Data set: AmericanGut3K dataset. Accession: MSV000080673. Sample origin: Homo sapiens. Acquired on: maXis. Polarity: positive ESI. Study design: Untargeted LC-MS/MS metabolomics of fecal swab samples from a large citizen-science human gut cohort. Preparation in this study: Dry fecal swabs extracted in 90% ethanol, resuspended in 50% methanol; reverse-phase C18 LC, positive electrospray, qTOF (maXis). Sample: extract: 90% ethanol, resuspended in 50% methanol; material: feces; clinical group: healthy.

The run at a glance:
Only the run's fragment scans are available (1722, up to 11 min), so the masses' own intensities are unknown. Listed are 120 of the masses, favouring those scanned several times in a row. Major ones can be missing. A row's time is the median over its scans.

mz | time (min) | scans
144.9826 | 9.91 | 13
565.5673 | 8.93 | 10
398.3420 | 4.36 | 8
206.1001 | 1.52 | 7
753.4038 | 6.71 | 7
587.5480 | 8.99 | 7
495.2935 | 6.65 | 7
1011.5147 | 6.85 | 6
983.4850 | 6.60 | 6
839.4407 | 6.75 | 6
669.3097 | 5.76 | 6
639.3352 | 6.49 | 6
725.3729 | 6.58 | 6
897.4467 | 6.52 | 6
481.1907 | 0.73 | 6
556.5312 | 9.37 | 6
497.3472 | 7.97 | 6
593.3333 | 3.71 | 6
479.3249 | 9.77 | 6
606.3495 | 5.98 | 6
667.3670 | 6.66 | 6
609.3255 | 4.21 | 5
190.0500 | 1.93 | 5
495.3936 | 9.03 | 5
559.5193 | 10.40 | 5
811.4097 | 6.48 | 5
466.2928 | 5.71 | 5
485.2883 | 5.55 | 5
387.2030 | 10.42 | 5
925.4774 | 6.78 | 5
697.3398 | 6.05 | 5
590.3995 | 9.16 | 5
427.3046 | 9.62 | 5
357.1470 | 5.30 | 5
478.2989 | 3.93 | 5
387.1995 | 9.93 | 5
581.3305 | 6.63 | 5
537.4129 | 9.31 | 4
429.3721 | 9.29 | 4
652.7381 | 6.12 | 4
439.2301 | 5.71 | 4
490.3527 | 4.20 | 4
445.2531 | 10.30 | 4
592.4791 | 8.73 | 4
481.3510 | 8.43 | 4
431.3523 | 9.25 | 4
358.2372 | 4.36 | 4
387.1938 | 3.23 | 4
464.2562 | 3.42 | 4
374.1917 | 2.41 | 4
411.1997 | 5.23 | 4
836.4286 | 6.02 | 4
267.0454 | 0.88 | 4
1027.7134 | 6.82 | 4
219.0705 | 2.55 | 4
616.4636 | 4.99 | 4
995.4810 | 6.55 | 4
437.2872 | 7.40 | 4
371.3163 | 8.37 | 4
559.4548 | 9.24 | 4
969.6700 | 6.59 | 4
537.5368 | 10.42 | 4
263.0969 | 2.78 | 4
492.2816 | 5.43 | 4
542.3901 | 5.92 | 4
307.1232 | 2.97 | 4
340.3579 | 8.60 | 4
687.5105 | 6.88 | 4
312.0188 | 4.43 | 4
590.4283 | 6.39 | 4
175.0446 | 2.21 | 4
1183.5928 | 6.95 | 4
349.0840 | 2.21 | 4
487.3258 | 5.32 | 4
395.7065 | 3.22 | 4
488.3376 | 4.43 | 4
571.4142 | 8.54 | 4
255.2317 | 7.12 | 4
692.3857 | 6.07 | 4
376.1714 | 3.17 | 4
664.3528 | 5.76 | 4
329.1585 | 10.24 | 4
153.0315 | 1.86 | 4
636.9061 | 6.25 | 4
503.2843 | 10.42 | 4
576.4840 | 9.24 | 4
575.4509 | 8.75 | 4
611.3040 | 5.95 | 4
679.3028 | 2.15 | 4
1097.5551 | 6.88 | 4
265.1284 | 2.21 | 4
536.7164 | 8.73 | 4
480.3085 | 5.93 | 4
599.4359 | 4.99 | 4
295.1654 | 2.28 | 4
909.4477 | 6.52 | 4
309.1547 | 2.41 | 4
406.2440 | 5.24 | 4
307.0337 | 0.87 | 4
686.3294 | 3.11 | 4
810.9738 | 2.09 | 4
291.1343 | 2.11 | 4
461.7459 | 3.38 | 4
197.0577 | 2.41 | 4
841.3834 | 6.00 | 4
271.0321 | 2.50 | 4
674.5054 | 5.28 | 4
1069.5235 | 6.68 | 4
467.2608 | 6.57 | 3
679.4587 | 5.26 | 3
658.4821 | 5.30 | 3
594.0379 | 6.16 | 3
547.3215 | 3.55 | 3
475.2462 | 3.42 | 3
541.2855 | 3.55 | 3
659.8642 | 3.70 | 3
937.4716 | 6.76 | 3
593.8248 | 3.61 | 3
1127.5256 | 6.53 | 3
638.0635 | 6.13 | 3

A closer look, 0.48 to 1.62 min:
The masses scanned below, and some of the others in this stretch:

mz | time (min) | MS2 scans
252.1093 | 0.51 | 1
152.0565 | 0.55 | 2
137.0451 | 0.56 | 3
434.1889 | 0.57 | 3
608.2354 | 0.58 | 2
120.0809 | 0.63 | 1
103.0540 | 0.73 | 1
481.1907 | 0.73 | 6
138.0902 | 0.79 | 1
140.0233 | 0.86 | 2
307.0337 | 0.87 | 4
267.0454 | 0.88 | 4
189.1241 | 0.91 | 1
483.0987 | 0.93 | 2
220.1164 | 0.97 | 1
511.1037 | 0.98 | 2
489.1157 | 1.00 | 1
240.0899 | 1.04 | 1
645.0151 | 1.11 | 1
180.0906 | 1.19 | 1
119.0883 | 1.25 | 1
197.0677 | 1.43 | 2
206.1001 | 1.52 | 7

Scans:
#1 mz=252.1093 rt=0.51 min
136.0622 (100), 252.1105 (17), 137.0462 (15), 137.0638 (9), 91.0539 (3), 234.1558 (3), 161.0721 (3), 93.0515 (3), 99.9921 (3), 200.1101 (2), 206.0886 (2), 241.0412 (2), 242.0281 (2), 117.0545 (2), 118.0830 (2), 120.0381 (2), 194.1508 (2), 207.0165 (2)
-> Tentatively Deoxyadenosine, Nc1ncnc2c1ncn2C1CC(O)C(CO)O1 (C10H13N5O3, [M+H]+). A better scan would help confirm this. Confidence 0.51.
Ranked candidates for C10H13N5O3 [M+H]+: 51% Deoxyadenosine, Nc1ncnc2c1ncn2C1CC(O)C(CO)O1; 9% cordycepin, Nc1ncnc2c1ncn2C1OC(CO)CC1O; 6% 5'-deoxyadenosine, CC1OC(n2cnc3c(N)ncnc32)C(O)C1O; 34% not listed
Peak formulas, by exact mass: 136.0622 C5H6N5+ loss of C5H8O3; 137.0462 C5H5N4O+ loss of C5H9NO2; 252.1105 precursor

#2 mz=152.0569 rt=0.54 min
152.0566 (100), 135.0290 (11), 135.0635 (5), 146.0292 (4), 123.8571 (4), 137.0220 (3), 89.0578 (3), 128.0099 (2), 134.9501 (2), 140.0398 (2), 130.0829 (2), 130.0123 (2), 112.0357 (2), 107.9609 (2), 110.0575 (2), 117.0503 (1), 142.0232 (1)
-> Ion formula probably C5H6N5O+.

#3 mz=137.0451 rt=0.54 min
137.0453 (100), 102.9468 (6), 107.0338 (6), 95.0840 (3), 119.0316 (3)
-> Ion formula probably C4H9O5+.

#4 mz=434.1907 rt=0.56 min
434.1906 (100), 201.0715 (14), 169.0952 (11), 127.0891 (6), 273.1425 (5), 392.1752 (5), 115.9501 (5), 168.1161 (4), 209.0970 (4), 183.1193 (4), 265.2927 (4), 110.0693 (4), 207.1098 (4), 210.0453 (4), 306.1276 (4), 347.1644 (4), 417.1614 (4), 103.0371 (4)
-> Ion formula probably C25H28N3O2S+. A better scan would help confirm this.

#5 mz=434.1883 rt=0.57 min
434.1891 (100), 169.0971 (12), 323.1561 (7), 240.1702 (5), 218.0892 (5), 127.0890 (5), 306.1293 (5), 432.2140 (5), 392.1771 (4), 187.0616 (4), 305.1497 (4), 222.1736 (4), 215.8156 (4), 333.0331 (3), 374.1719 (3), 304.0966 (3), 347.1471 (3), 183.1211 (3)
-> Ion formula probably C25H28N3O2S+. A better scan would help confirm this.

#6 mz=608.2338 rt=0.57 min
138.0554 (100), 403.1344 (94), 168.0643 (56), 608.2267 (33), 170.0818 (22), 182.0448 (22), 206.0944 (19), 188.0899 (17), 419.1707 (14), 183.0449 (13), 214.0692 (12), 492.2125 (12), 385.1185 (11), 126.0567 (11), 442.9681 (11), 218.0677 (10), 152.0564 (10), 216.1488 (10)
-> Ion formula probably C29H38NO13+. Confidence 0.60.
Peak formulas, by exact mass: 138.0554 C7H8NO2+; 168.0643 C8H10NO3+; 170.0818 C8H12NO3+; 182.0448 C8H8NO4+; 206.0944 C12H14O3+•; 214.0692 C9H12NO5+; 419.1707 C22H27O8+ loss of C7H11NO5; 608.2267 precursor

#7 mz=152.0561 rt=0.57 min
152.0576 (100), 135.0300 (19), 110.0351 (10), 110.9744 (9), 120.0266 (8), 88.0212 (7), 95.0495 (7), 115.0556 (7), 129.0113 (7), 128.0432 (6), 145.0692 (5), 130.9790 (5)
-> The ion is C5H6N5O+.

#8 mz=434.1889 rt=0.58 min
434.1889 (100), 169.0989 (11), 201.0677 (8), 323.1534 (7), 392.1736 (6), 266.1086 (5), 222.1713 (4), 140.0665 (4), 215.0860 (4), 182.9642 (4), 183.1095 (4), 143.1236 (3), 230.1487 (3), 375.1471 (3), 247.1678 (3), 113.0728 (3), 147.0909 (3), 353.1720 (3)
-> Ion formula probably C25H28N3O2S+. A better scan would help confirm this.

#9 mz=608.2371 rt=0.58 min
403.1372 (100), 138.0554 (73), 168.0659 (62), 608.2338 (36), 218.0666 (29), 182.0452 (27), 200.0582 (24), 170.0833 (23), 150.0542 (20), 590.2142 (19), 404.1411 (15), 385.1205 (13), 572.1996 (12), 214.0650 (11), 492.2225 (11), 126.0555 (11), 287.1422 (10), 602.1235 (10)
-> Fragments with one fitting formula: 168.0659 C8H10NO3+, 138.0554 C7H8NO2+, 126.0555 C6H8NO2+.

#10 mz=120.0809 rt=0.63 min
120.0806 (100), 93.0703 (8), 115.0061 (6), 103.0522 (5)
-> The ion is C8H10N+.

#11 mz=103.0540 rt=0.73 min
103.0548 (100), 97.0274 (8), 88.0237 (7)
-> Ion formula probably C8H7+. A better scan would help confirm this.

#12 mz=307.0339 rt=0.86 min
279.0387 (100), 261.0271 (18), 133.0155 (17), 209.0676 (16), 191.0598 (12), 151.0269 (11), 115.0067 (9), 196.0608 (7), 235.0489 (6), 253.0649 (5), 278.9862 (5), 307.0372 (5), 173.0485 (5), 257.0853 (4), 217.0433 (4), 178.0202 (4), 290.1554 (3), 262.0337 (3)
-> Mass differences fit CO to 279.0387, CH2O2 to 261.0271.

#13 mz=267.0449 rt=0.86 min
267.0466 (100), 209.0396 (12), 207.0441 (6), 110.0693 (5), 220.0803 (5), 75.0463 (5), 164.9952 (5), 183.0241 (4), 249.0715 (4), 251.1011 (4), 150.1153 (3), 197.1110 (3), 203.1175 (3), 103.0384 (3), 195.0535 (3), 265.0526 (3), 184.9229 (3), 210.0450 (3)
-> Not annotated.

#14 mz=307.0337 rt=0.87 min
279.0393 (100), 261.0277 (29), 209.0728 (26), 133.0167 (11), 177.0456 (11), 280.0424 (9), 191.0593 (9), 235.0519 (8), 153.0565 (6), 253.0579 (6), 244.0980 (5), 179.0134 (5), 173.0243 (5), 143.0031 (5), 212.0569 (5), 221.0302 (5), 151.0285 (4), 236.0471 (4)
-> Ranked ion formulas (unconfirmed): C11H16ClN2O2S2+ 0.18. Mass differences fit CO to 279.0393, CH2O2 to 261.0277.

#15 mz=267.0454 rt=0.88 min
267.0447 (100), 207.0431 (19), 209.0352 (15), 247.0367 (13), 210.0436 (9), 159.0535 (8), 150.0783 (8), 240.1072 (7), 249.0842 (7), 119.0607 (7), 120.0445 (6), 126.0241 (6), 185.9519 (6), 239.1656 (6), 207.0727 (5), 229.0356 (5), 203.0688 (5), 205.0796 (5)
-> No confident match or formula.

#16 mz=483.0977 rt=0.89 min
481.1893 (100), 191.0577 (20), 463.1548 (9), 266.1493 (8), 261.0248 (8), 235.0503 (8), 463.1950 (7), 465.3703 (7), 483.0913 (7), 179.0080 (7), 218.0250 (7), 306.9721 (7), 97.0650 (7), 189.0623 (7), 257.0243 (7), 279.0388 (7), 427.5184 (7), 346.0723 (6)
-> Fragments with one fitting formula: 97.0650 C6H9O+.

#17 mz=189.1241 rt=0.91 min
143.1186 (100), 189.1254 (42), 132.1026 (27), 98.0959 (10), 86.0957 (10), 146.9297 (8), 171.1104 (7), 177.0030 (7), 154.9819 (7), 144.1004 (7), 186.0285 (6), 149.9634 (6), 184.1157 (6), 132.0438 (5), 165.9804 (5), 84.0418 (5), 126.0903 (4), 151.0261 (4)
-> Likely formula C8H16N2O3 ([M+H]+, ion C8H17N2O3+). Confidence 0.87. Likely class: Carboxylic acids and derivatives. A better scan would help confirm this.
Peak formulas, by exact mass: 86.0957 C5H12N+ loss of C3H5NO3; 98.0959 C6H12N+ loss of C2H5NO3; 126.0903 C7H12NO+ loss of CH5NO2; 132.1026 C6H14NO2+ loss of C2H3NO; 143.1186 C7H15N2O+ loss of CH2O2

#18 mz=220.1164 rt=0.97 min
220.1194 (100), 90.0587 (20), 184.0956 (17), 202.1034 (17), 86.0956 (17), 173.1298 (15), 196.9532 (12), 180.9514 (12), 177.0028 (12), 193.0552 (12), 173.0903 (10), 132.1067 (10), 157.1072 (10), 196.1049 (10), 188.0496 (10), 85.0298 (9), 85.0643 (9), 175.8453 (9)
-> Mass differences fit 2 H2O to 184.0956. Fragments with one fitting formula: 86.0956 C5H12N+.

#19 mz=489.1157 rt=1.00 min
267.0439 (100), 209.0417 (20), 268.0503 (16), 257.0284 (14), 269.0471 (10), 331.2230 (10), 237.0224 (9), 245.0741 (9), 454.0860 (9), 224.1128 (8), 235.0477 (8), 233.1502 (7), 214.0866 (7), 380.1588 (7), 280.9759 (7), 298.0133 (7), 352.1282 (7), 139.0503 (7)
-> Ranked ion formulas (unconfirmed): C19H25N2O11S+ 0.10.

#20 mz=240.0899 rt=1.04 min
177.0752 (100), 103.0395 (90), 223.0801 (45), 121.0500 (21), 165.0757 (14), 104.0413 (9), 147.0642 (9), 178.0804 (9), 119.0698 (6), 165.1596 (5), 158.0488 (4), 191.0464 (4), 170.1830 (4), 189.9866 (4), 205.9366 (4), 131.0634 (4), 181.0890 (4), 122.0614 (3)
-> Fragments with one fitting formula: 119.0698 C5H11O3+, 103.0395 C4H7O3+.

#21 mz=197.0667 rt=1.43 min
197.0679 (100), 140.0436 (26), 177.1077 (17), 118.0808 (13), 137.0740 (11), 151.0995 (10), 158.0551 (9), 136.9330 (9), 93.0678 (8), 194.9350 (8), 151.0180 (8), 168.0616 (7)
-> Likely formula C7H8N4O3 ([M+H]+, ion C7H9N4O3+).

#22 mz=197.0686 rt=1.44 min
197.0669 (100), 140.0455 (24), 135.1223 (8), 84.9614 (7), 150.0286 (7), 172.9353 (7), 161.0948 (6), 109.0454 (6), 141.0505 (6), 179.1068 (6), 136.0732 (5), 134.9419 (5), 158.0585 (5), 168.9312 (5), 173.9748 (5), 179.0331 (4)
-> Ion formula probably C10H10N2NaO+. Another ion of the same compound would help confirm this.

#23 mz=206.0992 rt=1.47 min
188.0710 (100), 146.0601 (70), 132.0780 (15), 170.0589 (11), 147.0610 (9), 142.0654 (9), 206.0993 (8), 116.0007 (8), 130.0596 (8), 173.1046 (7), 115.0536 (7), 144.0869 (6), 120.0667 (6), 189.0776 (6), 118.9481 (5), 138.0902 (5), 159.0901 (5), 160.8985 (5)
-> Fragments with one fitting formula: 115.0536 C9H7+.

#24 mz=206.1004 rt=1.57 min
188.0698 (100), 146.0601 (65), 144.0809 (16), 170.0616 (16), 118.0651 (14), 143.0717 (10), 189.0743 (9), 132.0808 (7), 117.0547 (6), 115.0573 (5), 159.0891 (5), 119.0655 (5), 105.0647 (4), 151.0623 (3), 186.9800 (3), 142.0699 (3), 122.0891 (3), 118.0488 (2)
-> Ion formula probably C11H13N2O2+. The selected precursor is its M+1 isotope peak. Confidence 0.71.

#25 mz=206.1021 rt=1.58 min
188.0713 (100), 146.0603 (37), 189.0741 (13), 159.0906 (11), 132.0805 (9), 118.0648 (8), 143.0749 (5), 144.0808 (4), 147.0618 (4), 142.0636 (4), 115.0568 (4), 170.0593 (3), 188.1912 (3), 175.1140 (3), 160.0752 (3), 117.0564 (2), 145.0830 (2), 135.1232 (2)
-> Ion formula probably C8H16NO5+. Another ion of the same compound would help confirm this. Much of the strong signal is not assigned to this ion.

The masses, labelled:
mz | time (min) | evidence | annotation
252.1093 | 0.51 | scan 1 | tentatively Deoxyadenosine, C10H13N5O3 [M+H]+
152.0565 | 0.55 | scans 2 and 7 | tentatively C5H6N5O+
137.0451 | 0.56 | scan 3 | tentatively C4H9O5+
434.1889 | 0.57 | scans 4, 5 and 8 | tentatively C25H28N3O2S+
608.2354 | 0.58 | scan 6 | tentatively C29H38NO13+
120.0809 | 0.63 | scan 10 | probably C8H10N+
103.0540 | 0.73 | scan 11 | tentatively C8H7+
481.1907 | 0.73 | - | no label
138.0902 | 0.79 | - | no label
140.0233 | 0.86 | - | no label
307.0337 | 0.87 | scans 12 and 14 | no label
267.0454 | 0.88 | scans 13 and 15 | no label
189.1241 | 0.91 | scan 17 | probably C8H16N2O3 [M+H]+
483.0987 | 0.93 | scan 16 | no label
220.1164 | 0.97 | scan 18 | no label
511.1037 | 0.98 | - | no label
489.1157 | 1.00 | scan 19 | no label
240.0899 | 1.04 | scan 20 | no label
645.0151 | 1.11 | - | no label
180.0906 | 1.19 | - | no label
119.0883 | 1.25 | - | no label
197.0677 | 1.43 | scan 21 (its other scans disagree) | probably C7H8N4O3 [M+H]+
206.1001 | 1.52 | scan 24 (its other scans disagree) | perhaps an isotope peak of C11H13N2O2+